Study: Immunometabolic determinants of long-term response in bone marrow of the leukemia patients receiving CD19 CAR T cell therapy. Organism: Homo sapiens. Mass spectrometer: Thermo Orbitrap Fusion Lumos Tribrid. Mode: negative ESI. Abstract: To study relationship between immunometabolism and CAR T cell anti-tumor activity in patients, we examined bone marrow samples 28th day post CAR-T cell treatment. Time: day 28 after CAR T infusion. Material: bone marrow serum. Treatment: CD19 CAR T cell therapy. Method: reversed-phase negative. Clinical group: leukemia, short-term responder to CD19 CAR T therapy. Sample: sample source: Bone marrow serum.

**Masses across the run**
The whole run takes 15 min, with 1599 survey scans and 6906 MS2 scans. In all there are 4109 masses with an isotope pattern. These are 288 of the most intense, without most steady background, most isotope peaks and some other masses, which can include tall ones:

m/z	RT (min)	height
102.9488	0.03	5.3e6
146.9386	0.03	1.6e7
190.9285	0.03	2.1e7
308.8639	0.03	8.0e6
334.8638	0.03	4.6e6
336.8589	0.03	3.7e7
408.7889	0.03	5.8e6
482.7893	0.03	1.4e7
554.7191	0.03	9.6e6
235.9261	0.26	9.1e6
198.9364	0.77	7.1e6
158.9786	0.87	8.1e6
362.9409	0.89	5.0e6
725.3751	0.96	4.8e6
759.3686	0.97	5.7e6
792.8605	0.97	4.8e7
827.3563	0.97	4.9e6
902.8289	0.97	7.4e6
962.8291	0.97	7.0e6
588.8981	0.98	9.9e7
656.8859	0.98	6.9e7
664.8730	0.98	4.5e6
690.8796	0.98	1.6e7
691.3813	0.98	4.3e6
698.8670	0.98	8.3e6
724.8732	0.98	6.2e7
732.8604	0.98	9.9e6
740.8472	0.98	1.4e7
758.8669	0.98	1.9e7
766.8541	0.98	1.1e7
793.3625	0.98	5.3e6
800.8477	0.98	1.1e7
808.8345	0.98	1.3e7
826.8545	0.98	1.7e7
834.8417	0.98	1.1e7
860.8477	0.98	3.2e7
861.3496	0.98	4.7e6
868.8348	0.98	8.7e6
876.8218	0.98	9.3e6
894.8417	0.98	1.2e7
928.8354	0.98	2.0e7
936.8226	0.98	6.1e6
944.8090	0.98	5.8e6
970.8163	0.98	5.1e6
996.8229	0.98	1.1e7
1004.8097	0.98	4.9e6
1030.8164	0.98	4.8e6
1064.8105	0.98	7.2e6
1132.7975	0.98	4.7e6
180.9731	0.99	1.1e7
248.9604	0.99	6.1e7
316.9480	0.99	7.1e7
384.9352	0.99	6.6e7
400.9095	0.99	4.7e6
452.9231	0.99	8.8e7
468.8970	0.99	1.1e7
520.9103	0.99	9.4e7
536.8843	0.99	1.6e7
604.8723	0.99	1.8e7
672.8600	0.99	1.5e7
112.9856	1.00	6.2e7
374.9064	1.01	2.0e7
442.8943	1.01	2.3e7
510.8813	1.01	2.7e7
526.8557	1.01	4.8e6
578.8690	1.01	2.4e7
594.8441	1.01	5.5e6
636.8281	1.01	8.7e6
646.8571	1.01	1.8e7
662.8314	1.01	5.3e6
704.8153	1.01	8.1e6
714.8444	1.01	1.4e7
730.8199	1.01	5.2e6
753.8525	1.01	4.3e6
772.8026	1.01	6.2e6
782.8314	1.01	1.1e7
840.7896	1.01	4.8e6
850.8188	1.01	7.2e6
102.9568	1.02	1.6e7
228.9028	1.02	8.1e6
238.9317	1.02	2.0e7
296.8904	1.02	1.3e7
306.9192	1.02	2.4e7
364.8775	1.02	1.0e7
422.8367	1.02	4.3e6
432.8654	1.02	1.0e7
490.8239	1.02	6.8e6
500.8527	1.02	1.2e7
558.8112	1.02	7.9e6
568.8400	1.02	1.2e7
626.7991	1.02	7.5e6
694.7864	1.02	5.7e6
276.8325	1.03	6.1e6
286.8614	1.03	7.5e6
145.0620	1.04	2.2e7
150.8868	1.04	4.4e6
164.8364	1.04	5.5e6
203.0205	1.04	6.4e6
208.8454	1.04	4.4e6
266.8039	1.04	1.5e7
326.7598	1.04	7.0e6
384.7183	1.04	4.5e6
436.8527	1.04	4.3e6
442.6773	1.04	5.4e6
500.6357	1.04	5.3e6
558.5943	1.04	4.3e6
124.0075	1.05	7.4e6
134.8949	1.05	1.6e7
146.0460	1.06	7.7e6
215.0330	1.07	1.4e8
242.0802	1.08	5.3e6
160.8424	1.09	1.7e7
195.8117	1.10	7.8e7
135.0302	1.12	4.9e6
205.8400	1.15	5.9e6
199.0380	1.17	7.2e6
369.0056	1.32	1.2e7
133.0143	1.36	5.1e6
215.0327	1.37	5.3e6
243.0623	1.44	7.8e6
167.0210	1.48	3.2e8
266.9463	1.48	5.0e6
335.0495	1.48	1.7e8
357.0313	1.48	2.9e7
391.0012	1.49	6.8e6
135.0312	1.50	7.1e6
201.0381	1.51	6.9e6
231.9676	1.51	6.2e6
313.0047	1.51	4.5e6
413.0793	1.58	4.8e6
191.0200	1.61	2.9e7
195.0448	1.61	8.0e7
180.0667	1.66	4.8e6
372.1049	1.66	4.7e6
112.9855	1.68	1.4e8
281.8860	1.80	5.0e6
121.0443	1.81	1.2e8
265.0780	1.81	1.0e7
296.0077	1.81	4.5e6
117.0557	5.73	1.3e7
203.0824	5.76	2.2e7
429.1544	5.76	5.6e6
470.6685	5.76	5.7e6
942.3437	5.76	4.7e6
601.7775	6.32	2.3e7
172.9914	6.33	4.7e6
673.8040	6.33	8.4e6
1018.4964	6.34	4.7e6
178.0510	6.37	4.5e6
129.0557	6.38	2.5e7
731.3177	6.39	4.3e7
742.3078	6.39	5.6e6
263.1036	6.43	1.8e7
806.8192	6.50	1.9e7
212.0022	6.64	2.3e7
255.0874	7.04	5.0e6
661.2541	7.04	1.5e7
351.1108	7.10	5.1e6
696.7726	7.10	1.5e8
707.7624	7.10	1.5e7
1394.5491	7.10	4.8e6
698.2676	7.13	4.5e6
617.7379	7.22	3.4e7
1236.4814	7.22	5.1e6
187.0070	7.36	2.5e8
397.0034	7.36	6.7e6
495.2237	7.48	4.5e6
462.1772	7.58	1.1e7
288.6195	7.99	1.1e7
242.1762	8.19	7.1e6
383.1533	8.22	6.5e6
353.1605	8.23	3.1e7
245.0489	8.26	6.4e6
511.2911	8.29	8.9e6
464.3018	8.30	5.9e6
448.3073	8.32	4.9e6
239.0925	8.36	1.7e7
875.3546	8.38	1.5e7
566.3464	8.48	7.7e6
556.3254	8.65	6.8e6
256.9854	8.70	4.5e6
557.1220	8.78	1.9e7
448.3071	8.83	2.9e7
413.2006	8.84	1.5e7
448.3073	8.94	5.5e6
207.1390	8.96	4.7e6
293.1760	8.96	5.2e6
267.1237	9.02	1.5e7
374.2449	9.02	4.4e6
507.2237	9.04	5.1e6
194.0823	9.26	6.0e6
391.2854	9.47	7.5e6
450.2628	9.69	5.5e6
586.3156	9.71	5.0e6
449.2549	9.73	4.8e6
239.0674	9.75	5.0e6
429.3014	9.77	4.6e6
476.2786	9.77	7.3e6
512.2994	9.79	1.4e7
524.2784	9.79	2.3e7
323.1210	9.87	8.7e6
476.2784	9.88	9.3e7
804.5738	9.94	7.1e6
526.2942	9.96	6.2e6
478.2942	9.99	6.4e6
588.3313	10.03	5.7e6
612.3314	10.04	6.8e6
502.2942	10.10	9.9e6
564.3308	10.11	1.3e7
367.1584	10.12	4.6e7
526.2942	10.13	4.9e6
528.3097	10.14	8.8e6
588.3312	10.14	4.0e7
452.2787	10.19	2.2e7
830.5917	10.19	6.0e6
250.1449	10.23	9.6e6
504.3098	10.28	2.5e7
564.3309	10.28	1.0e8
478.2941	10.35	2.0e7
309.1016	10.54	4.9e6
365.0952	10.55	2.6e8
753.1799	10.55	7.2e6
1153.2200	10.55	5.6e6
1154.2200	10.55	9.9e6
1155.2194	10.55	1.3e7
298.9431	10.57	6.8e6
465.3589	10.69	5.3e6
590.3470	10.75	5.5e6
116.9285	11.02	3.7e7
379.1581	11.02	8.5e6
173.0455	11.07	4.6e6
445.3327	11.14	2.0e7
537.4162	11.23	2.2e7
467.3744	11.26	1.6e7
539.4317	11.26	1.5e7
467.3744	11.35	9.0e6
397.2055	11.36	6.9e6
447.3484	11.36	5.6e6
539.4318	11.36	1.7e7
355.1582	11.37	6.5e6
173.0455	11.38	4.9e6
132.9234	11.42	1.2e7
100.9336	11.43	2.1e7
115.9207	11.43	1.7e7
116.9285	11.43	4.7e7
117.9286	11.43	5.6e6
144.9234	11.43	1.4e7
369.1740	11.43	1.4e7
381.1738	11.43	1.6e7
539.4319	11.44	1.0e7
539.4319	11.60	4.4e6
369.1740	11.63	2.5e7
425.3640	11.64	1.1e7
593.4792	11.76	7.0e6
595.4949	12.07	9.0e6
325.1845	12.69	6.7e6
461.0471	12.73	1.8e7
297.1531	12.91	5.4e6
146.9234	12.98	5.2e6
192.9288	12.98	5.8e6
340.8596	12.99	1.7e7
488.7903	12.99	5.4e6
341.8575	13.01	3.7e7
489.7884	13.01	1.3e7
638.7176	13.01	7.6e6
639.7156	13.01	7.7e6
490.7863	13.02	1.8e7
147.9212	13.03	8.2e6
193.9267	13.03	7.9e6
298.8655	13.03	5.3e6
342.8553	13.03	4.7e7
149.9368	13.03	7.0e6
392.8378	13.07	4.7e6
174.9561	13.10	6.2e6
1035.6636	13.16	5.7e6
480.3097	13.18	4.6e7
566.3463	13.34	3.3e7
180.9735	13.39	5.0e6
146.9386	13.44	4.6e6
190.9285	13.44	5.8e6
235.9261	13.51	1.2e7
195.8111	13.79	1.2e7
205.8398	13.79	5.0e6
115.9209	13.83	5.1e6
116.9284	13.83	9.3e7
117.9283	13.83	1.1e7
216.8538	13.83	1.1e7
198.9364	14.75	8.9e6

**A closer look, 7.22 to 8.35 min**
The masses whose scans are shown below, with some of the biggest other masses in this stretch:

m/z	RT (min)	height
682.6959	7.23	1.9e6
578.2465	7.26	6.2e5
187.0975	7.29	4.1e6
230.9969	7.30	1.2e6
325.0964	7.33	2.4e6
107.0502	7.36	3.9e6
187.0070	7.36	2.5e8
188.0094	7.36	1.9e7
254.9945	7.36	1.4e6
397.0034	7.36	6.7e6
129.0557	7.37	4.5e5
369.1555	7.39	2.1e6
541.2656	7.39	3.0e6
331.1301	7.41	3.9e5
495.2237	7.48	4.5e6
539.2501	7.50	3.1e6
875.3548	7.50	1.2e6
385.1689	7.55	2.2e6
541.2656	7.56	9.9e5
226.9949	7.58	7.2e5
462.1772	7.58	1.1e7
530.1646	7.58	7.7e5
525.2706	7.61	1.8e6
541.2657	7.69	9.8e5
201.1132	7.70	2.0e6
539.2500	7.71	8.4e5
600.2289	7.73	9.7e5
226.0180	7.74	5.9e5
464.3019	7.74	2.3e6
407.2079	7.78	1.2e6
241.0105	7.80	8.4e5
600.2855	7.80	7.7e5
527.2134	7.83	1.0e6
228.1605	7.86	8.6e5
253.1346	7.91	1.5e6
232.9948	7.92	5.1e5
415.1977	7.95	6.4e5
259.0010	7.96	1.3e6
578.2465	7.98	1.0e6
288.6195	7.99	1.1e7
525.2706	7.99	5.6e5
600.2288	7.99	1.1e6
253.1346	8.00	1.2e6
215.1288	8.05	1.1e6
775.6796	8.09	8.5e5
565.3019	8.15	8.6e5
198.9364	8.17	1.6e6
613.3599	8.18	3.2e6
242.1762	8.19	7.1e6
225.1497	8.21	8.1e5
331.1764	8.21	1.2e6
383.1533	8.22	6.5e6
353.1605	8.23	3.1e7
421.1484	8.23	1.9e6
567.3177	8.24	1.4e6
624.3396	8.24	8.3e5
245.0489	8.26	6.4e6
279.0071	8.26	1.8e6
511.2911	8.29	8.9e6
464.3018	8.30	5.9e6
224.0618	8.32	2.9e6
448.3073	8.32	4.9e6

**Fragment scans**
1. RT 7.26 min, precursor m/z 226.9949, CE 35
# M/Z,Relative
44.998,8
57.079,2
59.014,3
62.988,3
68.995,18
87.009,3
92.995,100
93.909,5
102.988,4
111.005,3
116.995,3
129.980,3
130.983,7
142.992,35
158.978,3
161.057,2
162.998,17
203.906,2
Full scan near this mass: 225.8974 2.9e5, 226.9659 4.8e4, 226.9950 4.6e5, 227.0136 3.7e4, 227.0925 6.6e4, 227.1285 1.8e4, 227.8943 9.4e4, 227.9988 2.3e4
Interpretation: Ion formula C5H2F7O2-; adduct and structure open.
Peak formulas, by exact mass:
- 44.998 CHO2-
- 68.995 CF3-
- 92.995 C3F3-
- 142.992 C4F5-
- 162.998 C4HF6-

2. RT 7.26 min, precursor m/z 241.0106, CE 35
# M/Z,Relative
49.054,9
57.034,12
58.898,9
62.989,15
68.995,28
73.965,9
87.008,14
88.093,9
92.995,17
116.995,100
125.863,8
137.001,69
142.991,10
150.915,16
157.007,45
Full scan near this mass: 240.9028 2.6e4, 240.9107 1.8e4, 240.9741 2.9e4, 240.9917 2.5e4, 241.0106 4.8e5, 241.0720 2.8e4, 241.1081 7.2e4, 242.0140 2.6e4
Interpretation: Ion formula C6H4F7O2-; adduct and structure open.
Peak formulas, by exact mass:
- 62.989 CFO2-
- 68.995 CF3-
- 92.995 C3F3-
- 116.995 C5F3-
- 137.001 C5HF4-
- 142.991 C4F5-
- 157.007 C5H2F5-

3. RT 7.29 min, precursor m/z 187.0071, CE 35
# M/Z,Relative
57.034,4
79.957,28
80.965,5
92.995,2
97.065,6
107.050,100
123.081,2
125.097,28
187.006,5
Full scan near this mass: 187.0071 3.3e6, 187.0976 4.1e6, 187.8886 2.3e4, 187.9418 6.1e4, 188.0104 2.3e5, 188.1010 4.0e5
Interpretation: C7H7O4S-; most likely C7H8O4S as [M-H]-. No structure assigned. Class: Organic sulfuric acids and derivatives.
Ranked candidates for C7H8O4S [M-H]-:
- 0.10 o-cresol sulfate, Cc1ccccc1OS(=O)(=O)O
- 0.09 p-Cresol sulfate, Cc1ccc(OS(=O)(=O)O)cc1
- 0.04 (3-methylphenyl) hydrogen sulfate, Cc1cccc(OS(=O)(=O)O)c1
- 0.77 something else
Peak formulas, by exact mass:
- 80.965 HO3S-
- 107.050 C7H7O-
- 187.006 C7H7O4S- (precursor)

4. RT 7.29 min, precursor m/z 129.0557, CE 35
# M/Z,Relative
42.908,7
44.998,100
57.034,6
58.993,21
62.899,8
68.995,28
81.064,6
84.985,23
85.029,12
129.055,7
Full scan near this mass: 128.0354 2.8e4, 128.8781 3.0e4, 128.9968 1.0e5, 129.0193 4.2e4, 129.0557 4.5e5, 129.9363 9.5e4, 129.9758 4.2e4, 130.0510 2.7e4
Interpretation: Ion formula C6H9O3-; adduct and structure open.
Peak formulas, by exact mass:
- 44.998 CHO2-
- 57.034 C3H5O-
- 85.029 C4H5O2-
- 129.055 C6H9O3- (precursor)

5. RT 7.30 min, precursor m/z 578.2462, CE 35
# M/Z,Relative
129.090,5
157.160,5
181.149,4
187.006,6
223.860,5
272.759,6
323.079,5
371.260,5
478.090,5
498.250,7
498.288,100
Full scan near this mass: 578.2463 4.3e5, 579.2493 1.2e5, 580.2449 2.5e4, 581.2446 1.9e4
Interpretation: Tentative composition C26H44NO9S2-.
Peak formulas, by exact mass:
- 187.006 C7H7O4S-
- 323.079 C12H19O8S-
- 371.260 C21H39O3S-
- 498.250 C25H40NO7S-
- 498.288 C26H44NO6S-

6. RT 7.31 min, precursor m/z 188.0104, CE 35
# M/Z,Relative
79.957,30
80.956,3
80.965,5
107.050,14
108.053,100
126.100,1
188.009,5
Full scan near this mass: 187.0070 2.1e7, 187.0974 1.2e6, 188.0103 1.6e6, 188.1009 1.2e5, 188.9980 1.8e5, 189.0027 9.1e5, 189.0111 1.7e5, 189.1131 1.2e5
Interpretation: Ion formula C7H7O4S-; adduct and structure open. What was isolated is the M+1 isotope of that ion.

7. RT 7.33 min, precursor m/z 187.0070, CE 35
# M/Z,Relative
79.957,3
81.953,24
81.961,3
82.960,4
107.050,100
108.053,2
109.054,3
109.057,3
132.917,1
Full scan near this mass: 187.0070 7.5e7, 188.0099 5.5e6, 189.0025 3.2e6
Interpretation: C7H7O4S-; most likely C7H8O4S as [M-H]-. No structure assigned. Class: Organic sulfuric acids and derivatives.
Ranked candidates for C7H8O4S [M-H]-:
- 0.18 p-Cresol sulfate, Cc1ccc(OS(=O)(=O)O)cc1
- 0.10 o-cresol sulfate, Cc1ccccc1OS(=O)(=O)O
- 0.09 (3-methylphenyl) hydrogen sulfate, Cc1cccc(OS(=O)(=O)O)c1
- 0.63 something else
Peak formulas, by exact mass:
- 107.050 C7H7O-

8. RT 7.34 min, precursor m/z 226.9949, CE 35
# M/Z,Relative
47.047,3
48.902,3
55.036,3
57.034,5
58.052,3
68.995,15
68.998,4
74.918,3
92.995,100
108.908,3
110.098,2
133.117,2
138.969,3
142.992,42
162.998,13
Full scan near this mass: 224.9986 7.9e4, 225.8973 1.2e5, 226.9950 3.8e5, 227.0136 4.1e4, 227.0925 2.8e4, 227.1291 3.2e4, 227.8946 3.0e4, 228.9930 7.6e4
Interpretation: Ion formula C5H2F7O2-; adduct and structure open.
Peak formulas, by exact mass:
- 68.995 CF3-
- 92.995 C3F3-
- 142.992 C4F5-
- 162.998 C4HF6-

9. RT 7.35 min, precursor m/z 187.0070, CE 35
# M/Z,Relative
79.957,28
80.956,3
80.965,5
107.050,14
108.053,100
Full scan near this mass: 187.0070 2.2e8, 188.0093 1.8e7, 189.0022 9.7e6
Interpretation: Ion formula C7H7O4S-; adduct and structure open. Some main peaks are unassigned, so the spectrum may be mixed.

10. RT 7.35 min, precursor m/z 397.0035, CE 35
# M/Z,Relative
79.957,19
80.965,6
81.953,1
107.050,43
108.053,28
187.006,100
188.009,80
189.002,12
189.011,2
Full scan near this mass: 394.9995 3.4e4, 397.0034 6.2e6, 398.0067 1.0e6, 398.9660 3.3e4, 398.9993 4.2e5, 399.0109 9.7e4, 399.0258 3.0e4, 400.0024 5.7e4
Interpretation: Elutes with scan 3, and together they fit one molecule, C7H8O4S, as [M-H]- there and [2M+Na-2H]- here. So this ion is probably C14H14NaO8S2-.
Peak formulas, by exact mass:
- 80.965 HO3S-
- 107.050 C7H7O-
- 187.006 C7H7O4S-

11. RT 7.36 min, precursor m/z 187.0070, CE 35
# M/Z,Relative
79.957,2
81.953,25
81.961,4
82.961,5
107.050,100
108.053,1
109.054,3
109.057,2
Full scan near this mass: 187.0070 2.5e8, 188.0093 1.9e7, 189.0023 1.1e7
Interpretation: C7H7O4S-; most likely C7H8O4S as [M-H]-. No structure assigned. Class: Organic sulfuric acids and derivatives.
Ranked candidates for C7H8O4S [M-H]-:
- 0.18 p-Cresol sulfate, Cc1ccc(OS(=O)(=O)O)cc1
- 0.10 o-cresol sulfate, Cc1ccccc1OS(=O)(=O)O
- 0.09 (3-methylphenyl) hydrogen sulfate, Cc1cccc(OS(=O)(=O)O)c1
- 0.63 something else
Peak formulas, by exact mass:
- 107.050 C7H7O-

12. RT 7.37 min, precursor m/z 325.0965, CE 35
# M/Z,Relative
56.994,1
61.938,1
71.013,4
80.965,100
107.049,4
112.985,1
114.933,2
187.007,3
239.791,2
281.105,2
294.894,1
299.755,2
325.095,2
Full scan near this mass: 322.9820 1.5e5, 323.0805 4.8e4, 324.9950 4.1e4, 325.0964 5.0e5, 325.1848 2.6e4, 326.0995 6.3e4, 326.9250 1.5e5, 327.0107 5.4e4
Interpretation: C12H21O8S-; most likely C12H22O8S as [M-H]-. No structure assigned. Class: Fatty Acyls.
Peak formulas, by exact mass:
- 80.965 HO3S-
- 325.095 C12H21O8S- (precursor)

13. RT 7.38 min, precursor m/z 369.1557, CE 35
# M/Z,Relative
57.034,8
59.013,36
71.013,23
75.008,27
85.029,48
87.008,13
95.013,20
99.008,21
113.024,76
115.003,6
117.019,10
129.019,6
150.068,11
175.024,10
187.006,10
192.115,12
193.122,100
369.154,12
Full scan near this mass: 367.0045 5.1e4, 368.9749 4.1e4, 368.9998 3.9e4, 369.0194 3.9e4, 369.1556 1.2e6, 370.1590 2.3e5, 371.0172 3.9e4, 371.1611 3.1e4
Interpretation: C18H25O8-; most likely C18H26O8 as [M-H]-. No structure assigned. Class: Organooxygen compounds.
Peak formulas, by exact mass:
- 57.034 C3H5O-
- 59.013 C2H3O2-
- 71.013 C3H3O2-
- 75.008 C2H3O3-
- 85.029 C4H5O2-
- 87.008 C3H3O3-
- 95.013 C5H3O2-
- 99.008 C4H3O3-
- 113.024 C5H5O3-
- 115.003 C4H3O4-
- 117.019 C4H5O4-
- 129.019 C5H5O4-
- 150.068 C9H10O2-•
- 175.024 C6H7O6-
- 192.115 C12H16O2-•
- 193.122 C12H17O2-
- 369.154 C18H25O8- (precursor)

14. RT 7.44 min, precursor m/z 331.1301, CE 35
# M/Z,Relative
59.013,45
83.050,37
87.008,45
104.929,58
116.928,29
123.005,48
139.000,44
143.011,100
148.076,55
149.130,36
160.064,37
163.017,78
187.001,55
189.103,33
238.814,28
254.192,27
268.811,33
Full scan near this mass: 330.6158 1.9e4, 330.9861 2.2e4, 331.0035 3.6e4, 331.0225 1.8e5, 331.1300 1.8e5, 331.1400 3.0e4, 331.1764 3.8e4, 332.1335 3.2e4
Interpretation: Tentative composition C17H19N2O5-. This scan alone may not settle the call. The spectrum may be mixed.

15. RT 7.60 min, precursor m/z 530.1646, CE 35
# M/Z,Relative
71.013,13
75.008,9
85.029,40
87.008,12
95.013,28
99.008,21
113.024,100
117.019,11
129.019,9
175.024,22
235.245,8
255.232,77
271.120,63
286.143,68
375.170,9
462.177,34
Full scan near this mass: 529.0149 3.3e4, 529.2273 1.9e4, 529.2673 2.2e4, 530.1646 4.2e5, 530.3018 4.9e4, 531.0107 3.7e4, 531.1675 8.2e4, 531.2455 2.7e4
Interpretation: Tentative composition C24H29NNaO11-. Another ion of the same compound would help confirm this.
Peak formulas, by exact mass:
- 71.013 C3H3O2-
- 75.008 C2H3O3-
- 85.029 C4H5O2-
- 87.008 C3H3O3-
- 95.013 C5H3O2-
- 99.008 C4H3O3-
- 113.024 C5H5O3-
- 117.019 C4H5O4-
- 129.019 C5H5O4-
- 175.024 C6H7O6-
- 271.120 C16H17NO3-•
- 286.143 C17H20NO3-

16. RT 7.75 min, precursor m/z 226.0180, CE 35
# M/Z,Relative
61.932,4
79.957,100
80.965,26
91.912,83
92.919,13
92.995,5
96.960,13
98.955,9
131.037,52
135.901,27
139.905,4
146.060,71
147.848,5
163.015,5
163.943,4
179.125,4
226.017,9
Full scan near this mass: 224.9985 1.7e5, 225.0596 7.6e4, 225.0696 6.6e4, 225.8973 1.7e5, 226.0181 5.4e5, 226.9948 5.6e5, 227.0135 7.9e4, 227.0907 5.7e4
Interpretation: Probably not a sample metabolite as such: calcium adduct ion, CaC11H8NO2-.

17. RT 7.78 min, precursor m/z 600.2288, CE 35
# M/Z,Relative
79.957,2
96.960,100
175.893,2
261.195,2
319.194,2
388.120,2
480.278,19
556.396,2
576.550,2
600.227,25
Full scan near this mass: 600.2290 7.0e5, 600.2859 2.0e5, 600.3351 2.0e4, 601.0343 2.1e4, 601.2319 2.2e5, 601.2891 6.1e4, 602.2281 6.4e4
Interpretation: Tentative composition C26H43NNaO9S2-. Another ion of the same compound would help confirm this.
Peak formulas, by exact mass:
- 96.960 HO4S-
- 600.227 C26H43NNaO9S2- (precursor)

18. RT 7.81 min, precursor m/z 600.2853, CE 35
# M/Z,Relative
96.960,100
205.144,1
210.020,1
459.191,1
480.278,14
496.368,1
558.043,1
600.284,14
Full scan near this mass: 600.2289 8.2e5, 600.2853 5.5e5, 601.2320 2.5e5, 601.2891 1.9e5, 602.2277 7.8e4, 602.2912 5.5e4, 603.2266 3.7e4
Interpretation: Tentative formulas, best first: C29H46NO10S- 0.17. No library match. The spectrum may be mixed.

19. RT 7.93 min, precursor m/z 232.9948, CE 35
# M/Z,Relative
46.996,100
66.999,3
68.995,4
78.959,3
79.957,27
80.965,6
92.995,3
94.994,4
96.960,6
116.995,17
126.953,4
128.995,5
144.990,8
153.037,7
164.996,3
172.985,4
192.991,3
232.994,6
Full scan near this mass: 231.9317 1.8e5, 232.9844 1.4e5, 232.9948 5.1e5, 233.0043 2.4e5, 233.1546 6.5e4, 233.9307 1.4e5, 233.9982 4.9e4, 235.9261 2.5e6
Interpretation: Tentative formulas, best first: C8H9O4S2- 0.67. If right, neutral C8H10O4S2, [M-H]-. Assuming C8H9O4S2-: assigned product ions: 153.037 C8H9OS-, 96.960 HO4S-, 80.965 HO3S-, 46.996 CH3S-. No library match. The spectrum may be mixed.

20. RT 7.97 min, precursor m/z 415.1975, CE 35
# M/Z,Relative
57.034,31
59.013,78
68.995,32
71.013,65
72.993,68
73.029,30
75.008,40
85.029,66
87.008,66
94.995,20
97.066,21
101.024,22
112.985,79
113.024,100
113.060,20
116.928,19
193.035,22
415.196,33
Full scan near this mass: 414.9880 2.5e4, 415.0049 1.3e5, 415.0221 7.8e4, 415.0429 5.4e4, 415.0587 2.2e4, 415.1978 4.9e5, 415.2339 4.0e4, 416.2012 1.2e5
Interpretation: Tentative composition C20H31O9-.
Peak formulas, by exact mass:
- 57.034 C3H5O-
- 59.013 C2H3O2-
- 71.013 C3H3O2-
- 72.993 C2HO3-
- 73.029 C3H5O2-
- 75.008 C2H3O3-
- 85.029 C4H5O2-
- 87.008 C3H3O3-
- 97.066 C6H9O-
- 101.024 C4H5O3-
- 113.024 C5H5O3-
- 113.060 C6H9O2-
- 193.035 C6H9O7-
- 415.196 C20H31O9- (precursor)

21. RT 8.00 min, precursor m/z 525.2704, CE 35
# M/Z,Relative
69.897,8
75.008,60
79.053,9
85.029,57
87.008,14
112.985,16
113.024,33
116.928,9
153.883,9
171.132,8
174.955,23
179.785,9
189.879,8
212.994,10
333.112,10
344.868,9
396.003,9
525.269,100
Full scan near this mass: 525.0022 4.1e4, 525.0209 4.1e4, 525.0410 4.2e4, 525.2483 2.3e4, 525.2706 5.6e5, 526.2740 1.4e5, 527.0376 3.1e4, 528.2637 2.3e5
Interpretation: Tentative composition C27H41O10-.
Peak formulas, by exact mass:
- 75.008 C2H3O3-
- 85.029 C4H5O2-
- 87.008 C3H3O3-
- 113.024 C5H5O3-
- 525.269 C27H41O10- (precursor)

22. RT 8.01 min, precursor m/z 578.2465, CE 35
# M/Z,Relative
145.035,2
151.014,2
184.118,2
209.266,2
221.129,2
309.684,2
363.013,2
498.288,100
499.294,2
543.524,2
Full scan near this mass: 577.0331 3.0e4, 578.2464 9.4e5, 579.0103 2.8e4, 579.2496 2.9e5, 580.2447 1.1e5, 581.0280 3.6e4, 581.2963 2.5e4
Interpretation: Tentative composition C26H44NO9S2-.

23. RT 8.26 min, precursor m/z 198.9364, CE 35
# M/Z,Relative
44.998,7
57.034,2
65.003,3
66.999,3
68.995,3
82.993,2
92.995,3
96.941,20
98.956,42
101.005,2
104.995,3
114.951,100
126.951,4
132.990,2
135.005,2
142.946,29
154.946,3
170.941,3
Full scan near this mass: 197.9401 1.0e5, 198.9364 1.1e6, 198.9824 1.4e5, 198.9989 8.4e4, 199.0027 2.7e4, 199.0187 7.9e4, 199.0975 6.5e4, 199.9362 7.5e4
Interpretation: Likely inorganic or metal-containing ion.

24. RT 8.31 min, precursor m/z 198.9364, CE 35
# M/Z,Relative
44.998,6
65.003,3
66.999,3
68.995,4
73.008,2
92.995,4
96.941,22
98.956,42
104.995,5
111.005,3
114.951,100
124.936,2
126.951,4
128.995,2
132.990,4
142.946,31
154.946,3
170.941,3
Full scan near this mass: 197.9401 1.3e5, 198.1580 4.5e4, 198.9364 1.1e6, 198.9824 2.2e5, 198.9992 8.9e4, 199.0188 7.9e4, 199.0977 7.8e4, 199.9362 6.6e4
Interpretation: Likely inorganic or metal-containing ion.

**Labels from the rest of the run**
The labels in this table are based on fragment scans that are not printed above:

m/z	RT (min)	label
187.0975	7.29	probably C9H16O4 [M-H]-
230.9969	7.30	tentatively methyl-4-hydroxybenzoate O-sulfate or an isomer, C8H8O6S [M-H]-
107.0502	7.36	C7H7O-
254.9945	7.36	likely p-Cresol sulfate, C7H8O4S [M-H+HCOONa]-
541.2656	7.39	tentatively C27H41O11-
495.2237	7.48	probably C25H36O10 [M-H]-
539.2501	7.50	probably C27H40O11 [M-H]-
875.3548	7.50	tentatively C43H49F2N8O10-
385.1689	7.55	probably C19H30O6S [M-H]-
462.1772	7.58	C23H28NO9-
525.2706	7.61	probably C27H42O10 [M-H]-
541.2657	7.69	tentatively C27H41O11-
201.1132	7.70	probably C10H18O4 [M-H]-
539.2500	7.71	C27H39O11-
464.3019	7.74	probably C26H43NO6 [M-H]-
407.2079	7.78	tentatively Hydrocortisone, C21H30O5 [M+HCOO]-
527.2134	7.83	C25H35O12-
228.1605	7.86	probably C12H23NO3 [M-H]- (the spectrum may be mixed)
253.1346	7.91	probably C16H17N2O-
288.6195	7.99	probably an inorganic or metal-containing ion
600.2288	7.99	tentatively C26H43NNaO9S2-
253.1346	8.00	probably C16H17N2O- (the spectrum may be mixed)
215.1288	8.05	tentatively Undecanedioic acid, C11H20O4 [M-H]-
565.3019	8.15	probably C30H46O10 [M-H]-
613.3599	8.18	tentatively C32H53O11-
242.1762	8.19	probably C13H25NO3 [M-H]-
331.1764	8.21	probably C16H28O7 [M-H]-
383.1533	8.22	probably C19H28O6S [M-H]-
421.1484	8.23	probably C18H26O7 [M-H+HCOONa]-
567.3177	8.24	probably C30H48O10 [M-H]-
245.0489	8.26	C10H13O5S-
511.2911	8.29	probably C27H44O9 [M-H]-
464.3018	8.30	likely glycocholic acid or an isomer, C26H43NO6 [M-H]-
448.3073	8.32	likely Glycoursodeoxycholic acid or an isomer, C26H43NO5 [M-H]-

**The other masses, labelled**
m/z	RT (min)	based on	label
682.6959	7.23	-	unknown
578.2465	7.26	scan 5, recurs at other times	tentatively C26H44NO9S2- (perhaps background, or a peak's tail)
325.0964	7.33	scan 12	probably C12H22O8S [M-H]-
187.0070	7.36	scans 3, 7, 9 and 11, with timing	probably [M-H]- of the molecule that gives 254.9945 (likely p-Cresol sulfate)
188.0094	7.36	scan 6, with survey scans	probably an isotope peak of 187.0070
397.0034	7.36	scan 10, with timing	probably [2M+Na-2H]- of the molecule that gives 254.9945 (likely p-Cresol sulfate)
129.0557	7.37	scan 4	C6H9O3-
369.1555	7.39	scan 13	probably C18H26O8 [M-H]-
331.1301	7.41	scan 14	tentatively C17H19N2O5- (the spectrum may be mixed)
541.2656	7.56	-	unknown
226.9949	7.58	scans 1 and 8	C5H2F7O2-
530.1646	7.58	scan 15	tentatively C24H29NNaO11-
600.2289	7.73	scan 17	tentatively C26H43NNaO9S2-
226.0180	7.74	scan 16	probably a calcium adduct ion
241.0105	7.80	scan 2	C6H4F7O2-
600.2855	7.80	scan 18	unknown
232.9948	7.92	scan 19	unknown
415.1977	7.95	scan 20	tentatively C20H31O9-
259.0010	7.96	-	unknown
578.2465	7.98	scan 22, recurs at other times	tentatively C26H44NO9S2- (perhaps background, or a peak's tail)
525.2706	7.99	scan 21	tentatively C27H41O10-
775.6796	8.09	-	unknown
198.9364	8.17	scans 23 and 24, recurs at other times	probably an inorganic or metal-containing ion (perhaps background, or a peak's tail)
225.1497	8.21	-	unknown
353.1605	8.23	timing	probably [M-H]- of the molecule that gives 421.1484 (C18H26O7)
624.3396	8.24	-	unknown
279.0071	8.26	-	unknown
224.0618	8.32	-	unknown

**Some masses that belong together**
- At 7.36 min, 3 masses probably come from one molecule, likely p-Cresol sulfate (C7H8O4S): 254.9945 [M-H+HCOONa]-, 187.0070 [M-H]- and 397.0034 [2M+Na-2H]-.
- At 8.23 min, 2 masses probably come from one molecule, C18H26O7: 421.1484 [M-H+HCOONa]- and 353.1605 [M-H]-.